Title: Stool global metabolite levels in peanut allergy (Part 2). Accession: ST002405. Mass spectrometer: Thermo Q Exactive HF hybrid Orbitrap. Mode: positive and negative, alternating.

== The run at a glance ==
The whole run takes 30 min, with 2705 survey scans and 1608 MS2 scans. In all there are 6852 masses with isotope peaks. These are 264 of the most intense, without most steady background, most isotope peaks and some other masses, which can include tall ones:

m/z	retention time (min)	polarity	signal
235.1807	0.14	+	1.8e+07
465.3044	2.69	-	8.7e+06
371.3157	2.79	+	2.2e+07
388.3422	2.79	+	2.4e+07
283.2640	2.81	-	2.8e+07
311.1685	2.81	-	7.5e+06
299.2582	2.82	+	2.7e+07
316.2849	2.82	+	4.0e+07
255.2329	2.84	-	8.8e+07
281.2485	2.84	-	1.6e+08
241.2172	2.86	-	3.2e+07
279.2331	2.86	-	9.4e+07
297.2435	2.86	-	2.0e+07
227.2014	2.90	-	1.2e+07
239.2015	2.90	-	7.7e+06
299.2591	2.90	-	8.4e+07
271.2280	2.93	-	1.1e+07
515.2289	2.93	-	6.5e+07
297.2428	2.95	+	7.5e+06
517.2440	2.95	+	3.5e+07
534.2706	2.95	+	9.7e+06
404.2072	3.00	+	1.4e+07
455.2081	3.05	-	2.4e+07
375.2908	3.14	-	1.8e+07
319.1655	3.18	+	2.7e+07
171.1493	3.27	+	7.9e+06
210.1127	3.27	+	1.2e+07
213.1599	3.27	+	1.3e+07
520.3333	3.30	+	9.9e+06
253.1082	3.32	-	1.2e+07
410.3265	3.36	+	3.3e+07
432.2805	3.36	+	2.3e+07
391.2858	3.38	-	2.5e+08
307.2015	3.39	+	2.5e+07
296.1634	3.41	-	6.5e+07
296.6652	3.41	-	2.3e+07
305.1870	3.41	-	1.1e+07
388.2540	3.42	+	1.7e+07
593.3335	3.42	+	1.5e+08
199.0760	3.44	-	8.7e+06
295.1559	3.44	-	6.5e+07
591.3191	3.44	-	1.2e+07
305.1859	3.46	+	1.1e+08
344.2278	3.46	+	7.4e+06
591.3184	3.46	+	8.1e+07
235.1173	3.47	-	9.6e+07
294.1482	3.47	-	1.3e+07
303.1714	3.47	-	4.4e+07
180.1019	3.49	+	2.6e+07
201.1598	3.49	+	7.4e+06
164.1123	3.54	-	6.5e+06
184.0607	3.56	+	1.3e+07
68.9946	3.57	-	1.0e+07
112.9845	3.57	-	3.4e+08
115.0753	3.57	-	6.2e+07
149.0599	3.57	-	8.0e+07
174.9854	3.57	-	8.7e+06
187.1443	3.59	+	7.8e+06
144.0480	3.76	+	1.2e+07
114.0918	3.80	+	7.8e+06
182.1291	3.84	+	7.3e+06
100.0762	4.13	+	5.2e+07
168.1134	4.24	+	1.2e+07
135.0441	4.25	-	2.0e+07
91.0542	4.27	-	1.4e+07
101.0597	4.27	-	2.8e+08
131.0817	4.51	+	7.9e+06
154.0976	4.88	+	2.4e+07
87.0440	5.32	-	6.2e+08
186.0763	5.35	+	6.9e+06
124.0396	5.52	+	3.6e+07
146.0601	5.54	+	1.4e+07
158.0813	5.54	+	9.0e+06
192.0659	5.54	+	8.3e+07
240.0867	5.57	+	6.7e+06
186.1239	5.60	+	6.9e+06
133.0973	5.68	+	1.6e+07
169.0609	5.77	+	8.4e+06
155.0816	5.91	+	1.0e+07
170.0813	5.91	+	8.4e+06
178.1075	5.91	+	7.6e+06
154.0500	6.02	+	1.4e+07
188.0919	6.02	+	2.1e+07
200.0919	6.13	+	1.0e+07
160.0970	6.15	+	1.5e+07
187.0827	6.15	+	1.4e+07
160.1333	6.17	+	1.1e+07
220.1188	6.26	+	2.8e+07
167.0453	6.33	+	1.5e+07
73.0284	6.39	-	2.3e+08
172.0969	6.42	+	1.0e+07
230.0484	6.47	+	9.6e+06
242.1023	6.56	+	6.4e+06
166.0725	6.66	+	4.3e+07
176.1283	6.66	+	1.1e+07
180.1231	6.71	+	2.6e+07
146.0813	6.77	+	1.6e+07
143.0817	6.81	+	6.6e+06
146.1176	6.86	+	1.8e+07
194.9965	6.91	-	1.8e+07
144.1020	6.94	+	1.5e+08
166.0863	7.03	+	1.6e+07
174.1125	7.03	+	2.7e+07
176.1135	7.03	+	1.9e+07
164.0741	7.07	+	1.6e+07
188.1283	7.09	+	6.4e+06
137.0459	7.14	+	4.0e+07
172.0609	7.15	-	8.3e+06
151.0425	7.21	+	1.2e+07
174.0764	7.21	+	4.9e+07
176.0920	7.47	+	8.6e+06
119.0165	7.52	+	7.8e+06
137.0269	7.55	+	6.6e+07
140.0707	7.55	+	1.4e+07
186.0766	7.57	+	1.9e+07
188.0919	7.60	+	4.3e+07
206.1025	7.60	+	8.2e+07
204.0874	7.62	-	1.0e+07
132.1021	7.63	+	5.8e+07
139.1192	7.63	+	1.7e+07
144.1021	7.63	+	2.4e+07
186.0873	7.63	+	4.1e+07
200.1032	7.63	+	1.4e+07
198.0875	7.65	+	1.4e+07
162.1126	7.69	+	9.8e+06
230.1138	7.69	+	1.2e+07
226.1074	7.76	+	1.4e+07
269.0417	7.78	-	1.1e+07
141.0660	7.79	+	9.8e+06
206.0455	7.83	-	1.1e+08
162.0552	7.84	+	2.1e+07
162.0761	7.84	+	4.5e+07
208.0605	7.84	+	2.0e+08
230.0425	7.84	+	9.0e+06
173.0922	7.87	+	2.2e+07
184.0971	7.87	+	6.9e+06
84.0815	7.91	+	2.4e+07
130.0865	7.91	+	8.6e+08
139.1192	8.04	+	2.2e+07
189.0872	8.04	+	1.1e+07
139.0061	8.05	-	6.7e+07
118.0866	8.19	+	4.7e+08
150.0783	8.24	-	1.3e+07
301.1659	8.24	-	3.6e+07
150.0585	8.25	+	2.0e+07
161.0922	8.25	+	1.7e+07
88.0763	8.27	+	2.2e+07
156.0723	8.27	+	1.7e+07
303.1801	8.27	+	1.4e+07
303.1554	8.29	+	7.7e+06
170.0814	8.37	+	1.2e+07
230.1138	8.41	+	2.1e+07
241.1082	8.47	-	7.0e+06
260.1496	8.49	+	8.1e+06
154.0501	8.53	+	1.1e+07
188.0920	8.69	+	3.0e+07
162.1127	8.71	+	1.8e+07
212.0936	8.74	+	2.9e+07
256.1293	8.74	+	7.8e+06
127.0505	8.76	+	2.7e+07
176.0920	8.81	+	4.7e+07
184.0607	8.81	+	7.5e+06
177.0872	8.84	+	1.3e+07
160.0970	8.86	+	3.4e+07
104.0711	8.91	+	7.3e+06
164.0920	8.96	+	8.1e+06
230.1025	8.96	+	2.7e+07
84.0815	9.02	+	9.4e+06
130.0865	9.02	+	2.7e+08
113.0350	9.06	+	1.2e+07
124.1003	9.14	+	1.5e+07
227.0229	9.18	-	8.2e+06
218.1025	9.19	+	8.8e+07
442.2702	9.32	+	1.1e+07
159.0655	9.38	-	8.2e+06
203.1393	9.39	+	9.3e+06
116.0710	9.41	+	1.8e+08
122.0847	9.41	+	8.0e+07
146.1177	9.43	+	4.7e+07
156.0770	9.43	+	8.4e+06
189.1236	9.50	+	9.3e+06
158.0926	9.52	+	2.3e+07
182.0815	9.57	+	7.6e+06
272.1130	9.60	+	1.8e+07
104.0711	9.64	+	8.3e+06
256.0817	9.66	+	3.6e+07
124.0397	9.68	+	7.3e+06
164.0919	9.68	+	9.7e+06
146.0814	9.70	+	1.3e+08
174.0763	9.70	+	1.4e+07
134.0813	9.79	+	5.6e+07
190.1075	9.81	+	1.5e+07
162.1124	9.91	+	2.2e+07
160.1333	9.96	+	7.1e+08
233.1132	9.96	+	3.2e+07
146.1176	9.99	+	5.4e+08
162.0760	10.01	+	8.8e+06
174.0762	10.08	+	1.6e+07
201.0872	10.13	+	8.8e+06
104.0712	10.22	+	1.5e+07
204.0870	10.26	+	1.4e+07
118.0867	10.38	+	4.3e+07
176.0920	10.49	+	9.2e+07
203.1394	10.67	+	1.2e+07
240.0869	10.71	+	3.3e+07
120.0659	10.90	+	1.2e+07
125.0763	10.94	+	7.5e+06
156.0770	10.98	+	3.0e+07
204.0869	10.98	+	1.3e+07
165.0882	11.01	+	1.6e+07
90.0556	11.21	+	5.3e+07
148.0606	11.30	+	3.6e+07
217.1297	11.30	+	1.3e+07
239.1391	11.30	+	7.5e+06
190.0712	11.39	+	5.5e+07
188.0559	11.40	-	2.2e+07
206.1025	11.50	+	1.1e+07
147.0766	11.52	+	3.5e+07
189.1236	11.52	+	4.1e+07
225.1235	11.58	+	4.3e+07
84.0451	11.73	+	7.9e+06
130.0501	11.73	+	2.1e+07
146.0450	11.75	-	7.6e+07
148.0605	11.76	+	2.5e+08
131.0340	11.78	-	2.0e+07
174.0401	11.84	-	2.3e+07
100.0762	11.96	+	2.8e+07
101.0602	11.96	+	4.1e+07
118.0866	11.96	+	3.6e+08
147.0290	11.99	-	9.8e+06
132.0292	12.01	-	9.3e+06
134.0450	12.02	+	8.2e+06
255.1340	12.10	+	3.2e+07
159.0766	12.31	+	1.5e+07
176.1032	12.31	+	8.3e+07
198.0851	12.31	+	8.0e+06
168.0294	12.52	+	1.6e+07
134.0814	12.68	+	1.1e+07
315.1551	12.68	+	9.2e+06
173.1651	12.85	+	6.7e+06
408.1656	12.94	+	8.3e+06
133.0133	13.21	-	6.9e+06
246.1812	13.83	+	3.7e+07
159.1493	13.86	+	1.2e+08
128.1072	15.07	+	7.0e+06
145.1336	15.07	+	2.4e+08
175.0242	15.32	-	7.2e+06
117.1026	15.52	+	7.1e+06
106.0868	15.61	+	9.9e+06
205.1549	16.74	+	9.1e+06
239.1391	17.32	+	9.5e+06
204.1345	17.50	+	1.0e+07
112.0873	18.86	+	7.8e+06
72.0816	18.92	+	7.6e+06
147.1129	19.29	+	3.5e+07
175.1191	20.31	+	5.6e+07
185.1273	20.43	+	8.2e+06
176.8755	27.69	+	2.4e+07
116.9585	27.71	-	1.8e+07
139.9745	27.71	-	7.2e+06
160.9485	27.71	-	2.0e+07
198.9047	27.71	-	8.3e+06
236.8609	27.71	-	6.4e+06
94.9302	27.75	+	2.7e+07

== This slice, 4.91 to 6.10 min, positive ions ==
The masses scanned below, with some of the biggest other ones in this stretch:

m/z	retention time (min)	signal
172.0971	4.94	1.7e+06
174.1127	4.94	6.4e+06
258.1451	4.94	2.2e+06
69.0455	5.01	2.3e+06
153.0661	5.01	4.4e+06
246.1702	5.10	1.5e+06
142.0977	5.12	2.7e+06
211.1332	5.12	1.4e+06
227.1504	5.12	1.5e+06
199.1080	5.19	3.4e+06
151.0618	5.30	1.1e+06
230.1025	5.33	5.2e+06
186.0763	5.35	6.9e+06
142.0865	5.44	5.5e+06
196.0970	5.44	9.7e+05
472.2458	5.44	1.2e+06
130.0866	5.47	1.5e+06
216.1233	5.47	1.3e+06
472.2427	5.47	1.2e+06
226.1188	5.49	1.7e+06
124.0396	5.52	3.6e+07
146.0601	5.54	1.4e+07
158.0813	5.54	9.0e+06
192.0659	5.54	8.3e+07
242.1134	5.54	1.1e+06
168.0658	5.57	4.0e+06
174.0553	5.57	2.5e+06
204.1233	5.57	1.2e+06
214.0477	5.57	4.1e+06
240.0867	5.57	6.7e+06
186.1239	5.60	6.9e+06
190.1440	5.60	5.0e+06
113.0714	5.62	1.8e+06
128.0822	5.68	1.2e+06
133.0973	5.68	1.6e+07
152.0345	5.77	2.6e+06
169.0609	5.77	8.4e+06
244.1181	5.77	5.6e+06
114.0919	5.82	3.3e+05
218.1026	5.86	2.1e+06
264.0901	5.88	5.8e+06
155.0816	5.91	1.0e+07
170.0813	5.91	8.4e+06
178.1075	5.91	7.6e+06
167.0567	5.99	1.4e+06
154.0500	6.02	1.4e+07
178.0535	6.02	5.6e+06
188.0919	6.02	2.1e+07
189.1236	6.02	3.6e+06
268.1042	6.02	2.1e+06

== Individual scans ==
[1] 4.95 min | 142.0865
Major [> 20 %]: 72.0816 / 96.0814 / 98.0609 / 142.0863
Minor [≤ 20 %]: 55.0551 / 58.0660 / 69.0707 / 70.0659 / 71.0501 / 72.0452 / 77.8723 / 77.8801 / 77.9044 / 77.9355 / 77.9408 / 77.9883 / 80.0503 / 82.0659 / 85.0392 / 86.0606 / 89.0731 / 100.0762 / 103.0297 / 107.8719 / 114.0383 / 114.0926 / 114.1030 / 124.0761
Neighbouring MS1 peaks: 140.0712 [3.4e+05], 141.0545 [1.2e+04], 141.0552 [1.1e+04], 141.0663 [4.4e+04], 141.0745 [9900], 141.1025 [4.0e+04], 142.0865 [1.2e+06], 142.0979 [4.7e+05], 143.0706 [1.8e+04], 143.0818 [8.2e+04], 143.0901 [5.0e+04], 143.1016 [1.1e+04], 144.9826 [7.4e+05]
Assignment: The ion is C7H12NO2+.
Fragment ions: 142.0863: C7H12NO2+ precursor; 124.0761: C7H10NO+; 100.0762: C5H10NO+; 98.0609: C5H8NO+; 96.0814: C6H10N+; 72.0816: C4H10N+; 72.0452: C3H6NO+; 70.0659: C4H8N+; 69.0707: C5H9+; 58.0660: C3H8N+; 55.0551: C4H7+

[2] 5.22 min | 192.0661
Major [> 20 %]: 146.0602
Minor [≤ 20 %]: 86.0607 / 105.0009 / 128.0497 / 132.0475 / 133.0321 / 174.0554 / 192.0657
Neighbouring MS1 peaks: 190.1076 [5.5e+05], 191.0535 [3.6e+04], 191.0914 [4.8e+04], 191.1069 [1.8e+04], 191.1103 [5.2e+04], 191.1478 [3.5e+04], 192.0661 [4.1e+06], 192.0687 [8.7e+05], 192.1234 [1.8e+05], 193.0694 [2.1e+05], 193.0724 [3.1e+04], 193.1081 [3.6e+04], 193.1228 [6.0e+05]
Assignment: [M+H]+, C10H9NO3, O=C(O)CC1C(=O)Nc2ccccc21, (2-oxo-2,3-dihydro-1H-indol-3-yl)acetic acid [level 2] Alternative with the same formula: O=C(O)Cc1c(O)[nH]c2ccccc12. Class: Organoheterocyclic compounds > Indoles and derivatives.
Fragment ions: 192.0657: C10H10NO3+ precursor; 174.0554: C10H8NO2+; 146.0602: C9H8NO+; 128.0497: C9H6N+

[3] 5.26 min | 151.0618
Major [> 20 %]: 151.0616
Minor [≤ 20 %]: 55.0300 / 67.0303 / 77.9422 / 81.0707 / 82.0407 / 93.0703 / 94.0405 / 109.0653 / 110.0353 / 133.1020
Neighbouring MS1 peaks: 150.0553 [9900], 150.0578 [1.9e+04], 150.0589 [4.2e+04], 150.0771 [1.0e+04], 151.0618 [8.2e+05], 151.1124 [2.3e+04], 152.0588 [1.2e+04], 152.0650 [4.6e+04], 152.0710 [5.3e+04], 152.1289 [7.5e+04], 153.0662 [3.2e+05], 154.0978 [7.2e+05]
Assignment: The ion is C6H7N4O+. Likely class: Imidazopyrimidines.
Fragment ions: 151.0616: C6H7N4O+ precursor; 110.0353: C4H4N3O+; 94.0405: C4H4N3+; 82.0407: C3H4N3+; 55.0300: C2H3N2+

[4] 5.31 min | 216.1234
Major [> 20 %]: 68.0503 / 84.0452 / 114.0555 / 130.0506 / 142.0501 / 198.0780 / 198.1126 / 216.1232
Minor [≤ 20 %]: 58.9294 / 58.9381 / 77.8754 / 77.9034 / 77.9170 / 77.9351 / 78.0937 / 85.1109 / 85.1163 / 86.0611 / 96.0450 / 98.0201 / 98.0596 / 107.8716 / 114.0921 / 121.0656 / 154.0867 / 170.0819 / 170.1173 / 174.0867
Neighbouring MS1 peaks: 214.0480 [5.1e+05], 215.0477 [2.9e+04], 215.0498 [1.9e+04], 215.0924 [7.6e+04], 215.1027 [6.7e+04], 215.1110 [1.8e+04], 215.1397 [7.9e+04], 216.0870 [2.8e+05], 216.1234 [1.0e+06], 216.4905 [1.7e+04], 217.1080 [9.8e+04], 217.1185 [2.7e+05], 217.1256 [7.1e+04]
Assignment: Likely formula C10H17NO4 ([M+H]+, ion C10H18NO4+).
Fragment ions: 216.1232: C10H18NO4+ precursor; 198.1126: C10H16NO3+; 170.1173: C9H16NO2+; 170.0819: C8H12NO3+; 154.0867: C8H12NO2+; 142.0501: C6H8NO3+; 130.0506: C5H8NO3+; 121.0656: C8H9O+; 114.0555: C5H8NO2+; 96.0450: C5H6NO+; 86.0611: C4H8NO+; 84.0452: C4H6NO+; 68.0503: C4H6N+
Structure candidates for C10H17NO4 [M+H]+, most likely first: 0.24 CC(C)(O)CCN1C(=O)CCC1C(=O)O; 0.06 1-(5-hydroxypentyl)-5-oxopyrrolidine-2-carboxylic acid, O=C(O)C1CCC(=O)N1CCCCCO; 0.70 other

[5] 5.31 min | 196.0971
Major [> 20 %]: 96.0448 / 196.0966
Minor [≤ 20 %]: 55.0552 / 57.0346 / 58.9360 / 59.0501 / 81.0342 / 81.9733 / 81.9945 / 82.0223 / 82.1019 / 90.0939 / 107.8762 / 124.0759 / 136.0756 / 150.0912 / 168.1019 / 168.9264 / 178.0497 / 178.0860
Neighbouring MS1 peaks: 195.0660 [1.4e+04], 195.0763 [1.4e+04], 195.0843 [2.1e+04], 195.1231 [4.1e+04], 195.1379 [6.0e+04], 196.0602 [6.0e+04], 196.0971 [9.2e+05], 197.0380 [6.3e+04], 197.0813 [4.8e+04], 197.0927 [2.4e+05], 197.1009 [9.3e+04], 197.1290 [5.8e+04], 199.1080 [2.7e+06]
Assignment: The ion is C10H14NO3+.
Fragment ions: 196.0966: C10H14NO3+ precursor; 178.0860: C10H12NO2+; 168.1019: C9H14NO2+; 150.0912: C9H12NO+; 136.0756: C8H10NO+; 124.0759: C7H10NO+; 96.0448: C5H6NO+; 81.0342: C5H5O+; 59.0501: C3H7O+; 57.0346: C3H5O+; 55.0552: C4H7+

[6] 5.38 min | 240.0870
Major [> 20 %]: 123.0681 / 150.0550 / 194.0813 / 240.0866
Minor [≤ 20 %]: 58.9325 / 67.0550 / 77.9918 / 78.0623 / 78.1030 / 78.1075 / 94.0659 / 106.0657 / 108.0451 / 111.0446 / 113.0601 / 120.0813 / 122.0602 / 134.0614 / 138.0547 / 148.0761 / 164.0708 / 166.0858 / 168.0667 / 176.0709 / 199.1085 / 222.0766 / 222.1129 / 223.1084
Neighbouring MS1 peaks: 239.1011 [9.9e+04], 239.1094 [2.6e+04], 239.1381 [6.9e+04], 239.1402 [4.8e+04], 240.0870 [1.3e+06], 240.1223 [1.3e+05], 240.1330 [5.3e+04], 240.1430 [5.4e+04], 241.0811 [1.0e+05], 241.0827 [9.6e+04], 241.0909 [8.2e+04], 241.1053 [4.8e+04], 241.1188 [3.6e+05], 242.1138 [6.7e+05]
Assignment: Likely formula C11H13NO5 ([M+H]+, ion C11H14NO5+).
Fragment ions: 240.0866: C11H14NO5+ precursor; 222.0766: C11H12NO4+; 194.0813: C10H12NO3+; 176.0709: C10H10NO2+; 166.0858: C9H12NO2+; 150.0550: C8H8NO2+; 148.0761: C9H10NO+; 138.0547: C7H8NO2+; 123.0681: C7H9NO+•; 122.0602: C7H8NO+; 111.0446: C6H7O2+; 108.0451: C6H6NO+; 106.0657: C7H8N+; 94.0659: C6H8N+; 67.0550: C5H7+

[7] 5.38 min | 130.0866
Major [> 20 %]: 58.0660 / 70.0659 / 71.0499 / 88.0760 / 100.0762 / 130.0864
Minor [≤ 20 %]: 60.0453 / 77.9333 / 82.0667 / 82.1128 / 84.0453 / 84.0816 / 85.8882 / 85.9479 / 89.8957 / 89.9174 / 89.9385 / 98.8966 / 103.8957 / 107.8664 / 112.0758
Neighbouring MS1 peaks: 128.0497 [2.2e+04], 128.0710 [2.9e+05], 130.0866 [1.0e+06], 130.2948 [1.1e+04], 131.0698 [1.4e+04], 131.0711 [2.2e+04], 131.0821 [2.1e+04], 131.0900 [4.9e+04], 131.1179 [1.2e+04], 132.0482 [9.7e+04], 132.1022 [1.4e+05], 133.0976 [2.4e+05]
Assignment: The ion is C6H12NO2+.
Fragment ions: 130.0864: C6H12NO2+ precursor; 112.0758: C6H10NO+; 100.0762: C5H10NO+; 88.0760: C4H10NO+; 71.0499: C4H7O+; 70.0659: C4H8N+; 60.0453: C2H6NO+; 58.0660: C3H8N+
Structure candidates for C6H11NO2 [M+H]+, most likely first: 0.52 4-Acetamidobutanal, CC(=O)NCCCC=O; 0.48 other

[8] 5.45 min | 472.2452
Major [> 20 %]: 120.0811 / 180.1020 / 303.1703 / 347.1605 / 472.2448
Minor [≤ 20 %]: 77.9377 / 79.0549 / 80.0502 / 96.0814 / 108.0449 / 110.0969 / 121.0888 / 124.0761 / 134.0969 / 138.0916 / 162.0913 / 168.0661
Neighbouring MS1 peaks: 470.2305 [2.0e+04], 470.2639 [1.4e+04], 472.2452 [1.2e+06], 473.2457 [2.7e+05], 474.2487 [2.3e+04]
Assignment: Formula candidates: C25H34N3O6+, score 0.15. By mass alone: 138.0916 C8H12NO+, 124.0761 C7H10NO+, 120.0811 C8H10N+, 108.0449 C6H6NO+.

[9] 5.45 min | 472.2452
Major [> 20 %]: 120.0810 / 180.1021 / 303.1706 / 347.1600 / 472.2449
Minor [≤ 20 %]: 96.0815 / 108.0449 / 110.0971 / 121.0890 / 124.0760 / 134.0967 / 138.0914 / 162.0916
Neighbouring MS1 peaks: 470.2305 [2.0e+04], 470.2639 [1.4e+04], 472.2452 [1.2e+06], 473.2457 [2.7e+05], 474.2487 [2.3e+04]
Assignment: Formula candidates: C25H34N3O6+, score 0.16. By mass alone: 138.0914 C8H12NO+, 124.0760 C7H10NO+, 120.0810 C8H10N+, 110.0971 C7H12N+, 108.0449 C6H6NO+.

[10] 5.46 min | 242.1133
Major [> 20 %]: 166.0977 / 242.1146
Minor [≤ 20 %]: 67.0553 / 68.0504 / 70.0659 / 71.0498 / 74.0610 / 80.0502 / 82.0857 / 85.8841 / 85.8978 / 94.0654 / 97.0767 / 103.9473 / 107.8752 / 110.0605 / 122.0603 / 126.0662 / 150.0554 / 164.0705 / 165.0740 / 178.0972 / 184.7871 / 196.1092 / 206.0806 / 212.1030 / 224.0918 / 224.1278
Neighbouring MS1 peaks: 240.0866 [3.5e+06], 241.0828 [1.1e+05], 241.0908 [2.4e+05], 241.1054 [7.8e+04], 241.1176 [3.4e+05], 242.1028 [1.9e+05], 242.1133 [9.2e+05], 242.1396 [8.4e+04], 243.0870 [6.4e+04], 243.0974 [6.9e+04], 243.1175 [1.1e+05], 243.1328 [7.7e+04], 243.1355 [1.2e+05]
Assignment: Likely formula C10H15N3O4 ([M+H]+, ion C10H16N3O4+).
Fragment ions: 242.1146: C10H16N3O4+ precursor; 212.1030: C9H14N3O3+; 196.1092: C9H14N3O2+; 166.0977: C8H12N3O+; 150.0554: C8H8NO2+; 126.0662: C5H8N3O+; 122.0603: C7H8NO+; 97.0767: C5H9N2+; 94.0654: C6H8N+; 71.0498: C4H7O+; 70.0659: C4H8N+

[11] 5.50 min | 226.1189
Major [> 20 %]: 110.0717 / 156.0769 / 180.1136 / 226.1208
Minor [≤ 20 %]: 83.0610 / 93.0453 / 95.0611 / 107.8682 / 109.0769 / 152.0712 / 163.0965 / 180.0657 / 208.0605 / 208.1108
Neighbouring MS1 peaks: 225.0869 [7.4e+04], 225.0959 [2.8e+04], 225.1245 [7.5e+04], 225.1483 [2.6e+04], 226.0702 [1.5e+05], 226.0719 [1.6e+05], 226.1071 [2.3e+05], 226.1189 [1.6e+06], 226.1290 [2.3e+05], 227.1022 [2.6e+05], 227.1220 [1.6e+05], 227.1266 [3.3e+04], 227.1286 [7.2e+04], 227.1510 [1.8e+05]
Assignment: C10H15N3O3, seen as [M+H]+. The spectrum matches C4:0 N-Acyl Histidine, C(Cc1c[nH]cn1)(NC(=O)CCC)C(=O)O (MSI level 2).
Fragment ions: 226.1208: C10H16N3O3+ precursor; 180.1136: C9H14N3O+; 156.0769: C6H10N3O2+; 110.0717: C5H8N3+ histidine immonium; 95.0611: C5H7N2+; 93.0453: C5H5N2+; 83.0610: C4H7N2+

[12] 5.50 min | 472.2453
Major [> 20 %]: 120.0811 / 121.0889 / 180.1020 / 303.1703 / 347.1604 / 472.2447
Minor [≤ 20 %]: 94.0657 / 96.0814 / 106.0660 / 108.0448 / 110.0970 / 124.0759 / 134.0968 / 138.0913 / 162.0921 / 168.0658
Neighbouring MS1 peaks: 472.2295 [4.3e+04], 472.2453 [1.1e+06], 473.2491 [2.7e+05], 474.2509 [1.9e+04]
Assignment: Formula candidates: C25H34N3O6+, score 0.12. By mass alone: 134.0968 C9H12N+, 124.0759 C7H10NO+, 120.0811 C8H10N+, 110.0970 C7H12N+, 108.0448 C6H6NO+.

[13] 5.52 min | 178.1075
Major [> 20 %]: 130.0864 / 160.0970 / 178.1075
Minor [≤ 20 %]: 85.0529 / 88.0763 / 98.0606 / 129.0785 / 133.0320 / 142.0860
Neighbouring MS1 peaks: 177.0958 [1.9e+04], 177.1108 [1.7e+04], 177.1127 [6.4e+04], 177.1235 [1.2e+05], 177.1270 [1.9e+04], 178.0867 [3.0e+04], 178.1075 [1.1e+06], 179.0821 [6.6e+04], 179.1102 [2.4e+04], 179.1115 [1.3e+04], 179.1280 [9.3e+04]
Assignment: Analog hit: a known compound | OCCCNCC(O)CO | [M+H]+ | delta +27.9949 | +CO. (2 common, 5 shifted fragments) Formula C7H15NO4, [M+H]+. Treat the relationship as a lead only.
Fragment ions: 178.1075: C7H16NO4+ precursor; 160.0970: C7H14NO3+; 142.0860: C7H12NO2+; 130.0864: C6H12NO2+; 98.0606: C5H8NO+; 88.0763: C4H10NO+

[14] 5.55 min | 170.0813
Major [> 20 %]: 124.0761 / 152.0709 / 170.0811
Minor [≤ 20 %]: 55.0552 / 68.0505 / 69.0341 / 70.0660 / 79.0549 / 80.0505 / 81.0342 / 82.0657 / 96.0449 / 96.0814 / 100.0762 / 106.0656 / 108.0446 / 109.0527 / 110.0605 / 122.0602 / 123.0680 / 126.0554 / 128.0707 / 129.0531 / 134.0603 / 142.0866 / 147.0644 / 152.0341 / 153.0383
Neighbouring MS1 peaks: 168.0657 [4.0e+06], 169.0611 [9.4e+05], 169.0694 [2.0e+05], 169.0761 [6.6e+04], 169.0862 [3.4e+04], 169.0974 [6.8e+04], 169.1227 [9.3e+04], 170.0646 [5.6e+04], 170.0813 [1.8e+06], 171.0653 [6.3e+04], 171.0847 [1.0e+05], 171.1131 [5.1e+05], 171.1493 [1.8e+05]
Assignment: Likely formula C8H11NO3 ([M+H]+, ion C8H12NO3+).
Fragment ions: 170.0811: C8H12NO3+ precursor; 152.0709: C8H10NO2+; 142.0866: C7H12NO2+; 134.0603: C8H8NO+; 128.0707: C6H10NO2+; 126.0554: C6H8NO2+; 124.0761: C7H10NO+; 123.0680: C7H9NO+•; 110.0605: C6H8NO+; 108.0446: C6H6NO+; 106.0656: C7H8N+; 100.0762: C5H10NO+; 96.0814: C6H10N+; 96.0449: C5H6NO+; 82.0657: C5H8N+; 81.0342: C5H5O+; 80.0505: C5H6N+; 79.0549: C6H7+; 70.0660: C4H8N+
Structure candidates for C8H11NO3 [M+H]+, most likely first: 0.20 pyridoxine, Cc1ncc(CO)c(CO)c1O; 0.05 1-(2,3-dihydro-1,3-oxazol-2-yl)-4-hydroxypent-1-en-3-one, CC(O)C(=O)C=CC1NC=CO1; 0.04 1-(2-hydroxyethyl)-5-(hydroxymethyl)pyrrole-2-carbaldehyde, O=Cc1ccc(CO)n1CCO; 0.71 other

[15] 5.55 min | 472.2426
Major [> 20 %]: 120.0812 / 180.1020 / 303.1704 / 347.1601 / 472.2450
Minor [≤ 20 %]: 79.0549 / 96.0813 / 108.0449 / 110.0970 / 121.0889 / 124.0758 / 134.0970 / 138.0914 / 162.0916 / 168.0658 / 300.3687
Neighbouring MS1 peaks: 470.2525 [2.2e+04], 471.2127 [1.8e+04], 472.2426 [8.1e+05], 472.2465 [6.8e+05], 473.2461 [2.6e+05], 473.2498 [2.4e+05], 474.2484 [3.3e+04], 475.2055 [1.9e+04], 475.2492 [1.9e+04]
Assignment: By mass alone: 138.0914 C8H12NO+, 124.0758 C7H10NO+, 120.0812 C8H10N+, 110.0970 C7H12N+, 108.0449 C6H6NO+.

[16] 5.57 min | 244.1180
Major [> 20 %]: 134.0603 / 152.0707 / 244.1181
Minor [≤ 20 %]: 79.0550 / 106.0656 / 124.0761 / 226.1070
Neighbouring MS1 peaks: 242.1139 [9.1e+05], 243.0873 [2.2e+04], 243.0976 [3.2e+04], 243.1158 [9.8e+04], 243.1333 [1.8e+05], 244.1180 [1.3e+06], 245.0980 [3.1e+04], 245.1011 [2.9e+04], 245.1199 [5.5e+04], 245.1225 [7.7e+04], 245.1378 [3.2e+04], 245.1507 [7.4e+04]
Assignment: Likely formula C11H17NO5 ([M+H]+, ion C11H18NO5+). Likely class: Pyridines and derivatives.
Fragment ions: 244.1181: C11H18NO5+ precursor; 226.1070: C11H16NO4+; 152.0707: C8H10NO2+; 134.0603: C8H8NO+; 124.0761: C7H10NO+; 79.0550: C6H7+

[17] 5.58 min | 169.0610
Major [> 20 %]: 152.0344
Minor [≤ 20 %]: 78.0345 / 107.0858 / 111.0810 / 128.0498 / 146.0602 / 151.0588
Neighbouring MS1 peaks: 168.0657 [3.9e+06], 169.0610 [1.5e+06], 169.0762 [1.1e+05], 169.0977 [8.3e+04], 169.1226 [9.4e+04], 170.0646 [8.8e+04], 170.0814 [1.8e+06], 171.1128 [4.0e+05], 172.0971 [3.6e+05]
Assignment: The ion is C7H9N2O3+.
Fragment ions: 152.0344: C7H6NO3+; 78.0345: C5H4N+
Structure candidates for C7H8N2O3 [M+H]+, most likely first: 0.16 3-hydrazinyl-4-hydroxybenzoic acid, NNc1cc(C(=O)O)ccc1O; 0.05 5-hydrazinyl-2-hydroxybenzoic acid, NNc1ccc(O)c(C(=O)O)c1; 0.04 NNc1c(O)cccc1C(=O)O (in silico); 0.04 3-hydrazinyl-2-hydroxybenzoic acid, NNc1cccc(C(=O)O)c1O; 0.71 other

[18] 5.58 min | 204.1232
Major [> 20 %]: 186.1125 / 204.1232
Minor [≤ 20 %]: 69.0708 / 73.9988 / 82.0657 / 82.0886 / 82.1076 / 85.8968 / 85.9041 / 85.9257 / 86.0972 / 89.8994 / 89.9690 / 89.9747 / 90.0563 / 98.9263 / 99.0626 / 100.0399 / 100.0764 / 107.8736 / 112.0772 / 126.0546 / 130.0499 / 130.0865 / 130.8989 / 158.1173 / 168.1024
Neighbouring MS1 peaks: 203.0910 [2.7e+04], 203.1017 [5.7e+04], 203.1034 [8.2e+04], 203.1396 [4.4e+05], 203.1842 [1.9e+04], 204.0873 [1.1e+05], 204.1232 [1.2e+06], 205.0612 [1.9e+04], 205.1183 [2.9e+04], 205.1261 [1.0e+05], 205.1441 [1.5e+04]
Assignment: The ion is C9H18NO4+.
Fragment ions: 204.1232: C9H18NO4+ precursor; 186.1125: C9H16NO3+; 168.1024: C9H14NO2+; 158.1173: C8H16NO2+; 130.0865: C6H12NO2+; 130.0499: C5H8NO3+; 126.0546: C6H8NO2+; 100.0764: C5H10NO+; 100.0399: C4H6NO2+; 86.0972: C5H12N+; 82.0657: C5H8N+; 69.0708: C5H9+

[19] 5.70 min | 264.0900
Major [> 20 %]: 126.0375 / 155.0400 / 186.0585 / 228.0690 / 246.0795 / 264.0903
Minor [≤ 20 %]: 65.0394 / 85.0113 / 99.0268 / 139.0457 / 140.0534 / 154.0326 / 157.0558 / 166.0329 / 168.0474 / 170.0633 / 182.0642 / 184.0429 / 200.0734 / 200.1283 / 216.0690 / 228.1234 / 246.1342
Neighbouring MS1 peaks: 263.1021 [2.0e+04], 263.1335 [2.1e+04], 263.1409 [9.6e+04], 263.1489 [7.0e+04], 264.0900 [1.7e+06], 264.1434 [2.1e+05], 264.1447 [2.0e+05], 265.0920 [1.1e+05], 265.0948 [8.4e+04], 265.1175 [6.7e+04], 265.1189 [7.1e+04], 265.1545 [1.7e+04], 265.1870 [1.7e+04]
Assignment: Likely formula C10H17NO5S ([M+H]+, ion C10H18NO5S+). Likely class: Azoles.
Fragment ions: 264.0903: C10H18NO5S+ precursor; 246.0795: C10H16NO4S+; 228.0690: C10H14NO3S+; 216.0690: C9H14NO3S+; 200.1283: C10H18NO3+; 200.0734: C9H14NO2S+; 186.0585: C8H12NO2S+; 184.0429: C8H10NO2S+; 182.0642: C9H12NOS+; 170.0633: C8H12NOS+; 168.0474: C8H10NOS+; 155.0400: C7H9NOS+•; 140.0534: C7H10NS+; 126.0375: C6H8NS+; 99.0268: C5H7S+; 85.0113: C4H5S+; 65.0394: C5H5+

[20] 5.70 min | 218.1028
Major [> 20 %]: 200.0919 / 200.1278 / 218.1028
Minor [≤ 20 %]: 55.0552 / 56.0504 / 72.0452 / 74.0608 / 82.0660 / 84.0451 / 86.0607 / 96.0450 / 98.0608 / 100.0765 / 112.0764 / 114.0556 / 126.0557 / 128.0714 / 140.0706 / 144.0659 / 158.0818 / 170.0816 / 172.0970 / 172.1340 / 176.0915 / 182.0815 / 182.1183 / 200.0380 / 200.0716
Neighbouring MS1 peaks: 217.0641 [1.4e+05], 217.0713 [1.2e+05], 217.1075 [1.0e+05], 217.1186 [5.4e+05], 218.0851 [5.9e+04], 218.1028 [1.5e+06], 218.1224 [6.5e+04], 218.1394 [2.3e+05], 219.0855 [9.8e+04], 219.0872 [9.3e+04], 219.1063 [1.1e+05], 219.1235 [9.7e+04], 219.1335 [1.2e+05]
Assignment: Likely formula C9H15NO5 ([M+H]+, ion C9H16NO5+).
Fragment ions: 218.1028: C9H16NO5+ precursor; 200.0919: C9H14NO4+; 182.0815: C9H12NO3+; 176.0915: C7H14NO4+; 172.0970: C8H14NO3+; 170.0816: C8H12NO3+; 158.0818: C7H12NO3+; 144.0659: C6H10NO3+; 140.0706: C7H10NO2+; 128.0714: C6H10NO2+; 126.0557: C6H8NO2+; 114.0556: C5H8NO2+; 112.0764: C6H10NO+; 100.0765: C5H10NO+; 98.0608: C5H8NO+; 96.0450: C5H6NO+; 86.0607: C4H8NO+; 84.0451: C4H6NO+; 82.0660: C5H8N+; 74.0608: C3H8NO+; 72.0452: C3H6NO+; 56.0504: C3H6N+; 55.0552: C4H7+
Structure candidates for C9H17NO6 [M+H-H2O]+, most likely first: 0.07 CC(NC(CCCC(=O)O)C(=O)O)C(O)O; 0.04 O=C(O)C1CC(O)CN1CC(O)C(O)CO; 0.89 other

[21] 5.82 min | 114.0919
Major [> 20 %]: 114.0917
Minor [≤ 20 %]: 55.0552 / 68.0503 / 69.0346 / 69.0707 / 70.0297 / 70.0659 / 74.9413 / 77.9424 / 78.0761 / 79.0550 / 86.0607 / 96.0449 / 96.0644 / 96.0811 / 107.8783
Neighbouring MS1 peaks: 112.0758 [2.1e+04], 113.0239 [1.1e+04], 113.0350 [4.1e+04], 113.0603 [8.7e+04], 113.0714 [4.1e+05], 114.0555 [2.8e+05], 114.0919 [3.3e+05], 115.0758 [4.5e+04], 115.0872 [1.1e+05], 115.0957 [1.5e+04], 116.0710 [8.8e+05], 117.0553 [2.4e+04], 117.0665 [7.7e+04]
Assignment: Tentative composition C6H12NO+.
Fragment ions: 114.0917: C6H12NO+ precursor; 96.0811: C6H10N+; 86.0607: C4H8NO+; 79.0550: C6H7+; 70.0659: C4H8N+; 70.0297: C3H4NO+; 69.0707: C5H9+; 69.0346: C4H5O+; 68.0503: C4H6N+; 55.0552: C4H7+
Structure candidates for C6H11NO [M+H]+, most likely first: 0.14 Caprolactam, OC1=NCCCCC1; 0.86 other

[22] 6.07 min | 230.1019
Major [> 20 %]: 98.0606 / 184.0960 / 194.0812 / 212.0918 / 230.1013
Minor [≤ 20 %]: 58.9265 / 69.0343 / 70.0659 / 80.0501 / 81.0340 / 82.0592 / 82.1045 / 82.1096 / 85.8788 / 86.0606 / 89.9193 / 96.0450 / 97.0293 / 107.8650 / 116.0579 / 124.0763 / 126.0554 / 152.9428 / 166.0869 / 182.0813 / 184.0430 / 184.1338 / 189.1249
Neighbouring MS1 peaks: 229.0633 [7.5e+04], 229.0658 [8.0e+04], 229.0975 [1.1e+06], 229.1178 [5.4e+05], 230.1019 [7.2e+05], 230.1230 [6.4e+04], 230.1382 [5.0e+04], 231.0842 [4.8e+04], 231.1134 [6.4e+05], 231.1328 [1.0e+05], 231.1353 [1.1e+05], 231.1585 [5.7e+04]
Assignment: Tentative composition C10H16NO5+.
Fragment ions: 230.1013: C10H16NO5+ precursor; 212.0918: C10H14NO4+; 194.0812: C10H12NO3+; 182.0813: C9H12NO3+; 166.0869: C9H12NO2+; 126.0554: C6H8NO2+; 124.0763: C7H10NO+; 98.0606: C5H8NO+; 97.0293: C5H5O2+; 96.0450: C5H6NO+; 86.0606: C4H8NO+; 81.0340: C5H5O+; 80.0501: C5H6N+; 70.0659: C4H8N+; 69.0343: C4H5O+

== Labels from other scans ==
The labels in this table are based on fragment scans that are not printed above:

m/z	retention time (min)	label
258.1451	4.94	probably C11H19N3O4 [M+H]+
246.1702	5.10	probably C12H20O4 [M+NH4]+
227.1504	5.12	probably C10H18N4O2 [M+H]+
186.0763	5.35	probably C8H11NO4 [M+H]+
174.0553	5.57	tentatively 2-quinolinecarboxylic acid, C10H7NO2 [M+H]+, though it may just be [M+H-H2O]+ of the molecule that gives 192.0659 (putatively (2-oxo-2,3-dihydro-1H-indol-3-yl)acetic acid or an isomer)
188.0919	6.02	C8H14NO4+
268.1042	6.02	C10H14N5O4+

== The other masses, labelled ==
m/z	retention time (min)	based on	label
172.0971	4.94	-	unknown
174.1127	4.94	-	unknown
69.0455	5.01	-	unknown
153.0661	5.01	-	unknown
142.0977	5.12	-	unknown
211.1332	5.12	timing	probably [M+H-H2O]+ of the molecule that gives 246.1702 (C12H20O4)
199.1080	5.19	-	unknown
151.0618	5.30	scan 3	C6H7N4O+
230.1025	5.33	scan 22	tentatively C10H16NO5+
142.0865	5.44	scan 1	C7H12NO2+
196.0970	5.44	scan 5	C10H14NO3+
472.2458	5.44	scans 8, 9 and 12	unknown
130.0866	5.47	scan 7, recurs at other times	C6H12NO2+ (perhaps background, or a peak's tail)
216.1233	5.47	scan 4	probably C10H17NO4 [M+H]+
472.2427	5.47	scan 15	unknown
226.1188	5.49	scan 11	putatively C4:0 N-Acyl Histidine, C10H15N3O3 [M+H]+
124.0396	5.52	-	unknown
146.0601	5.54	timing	probably an in-source fragment of the molecule that gives 192.0659 (putatively (2-oxo-2,3-dihydro-1H-indol-3-yl)acetic acid or an isomer)
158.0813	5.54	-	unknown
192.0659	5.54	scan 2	putatively (2-oxo-2,3-dihydro-1H-indol-3-yl)acetic acid or an isomer, C10H9NO3 [M+H]+
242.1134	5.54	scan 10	probably C10H15N3O4 [M+H]+
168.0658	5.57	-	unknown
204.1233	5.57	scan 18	C9H18NO4+
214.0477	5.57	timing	probably [M+Na]+ of the molecule that gives 192.0659 (putatively (2-oxo-2,3-dihydro-1H-indol-3-yl)acetic acid or an isomer)
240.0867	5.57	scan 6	probably C11H13NO5 [M+H]+
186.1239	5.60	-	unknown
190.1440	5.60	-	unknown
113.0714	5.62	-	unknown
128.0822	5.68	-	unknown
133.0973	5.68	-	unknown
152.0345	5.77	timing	probably an in-source fragment of the molecule that gives 169.0609 (C7H9N2O3+)
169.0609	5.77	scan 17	C7H9N2O3+
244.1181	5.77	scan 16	probably C11H17NO5 [M+H]+
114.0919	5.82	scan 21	tentatively C6H12NO+
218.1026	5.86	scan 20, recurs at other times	probably C9H15NO5 [M+H]+ (perhaps background, or a peak's tail)
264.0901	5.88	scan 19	probably C10H17NO5S [M+H]+
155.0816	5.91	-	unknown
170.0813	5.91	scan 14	probably C8H11NO3 [M+H]+
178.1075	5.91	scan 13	probably C7H15NO4 [M+H]+
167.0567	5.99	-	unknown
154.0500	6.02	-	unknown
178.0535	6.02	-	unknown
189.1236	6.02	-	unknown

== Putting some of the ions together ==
- At 5.10 min, 2 masses probably come from one molecule, C12H20O4: 246.1702 [M+NH4]+ and 211.1332 [M+H-H2O]+.
- At 5.54 min, 3 masses probably come from one molecule, putatively (2-oxo-2,3-dihydro-1H-indol-3-yl)acetic acid or an isomer (C10H9NO3): 192.0659 [M+H]+, 214.0477 [M+Na]+ and 146.0601 fragment.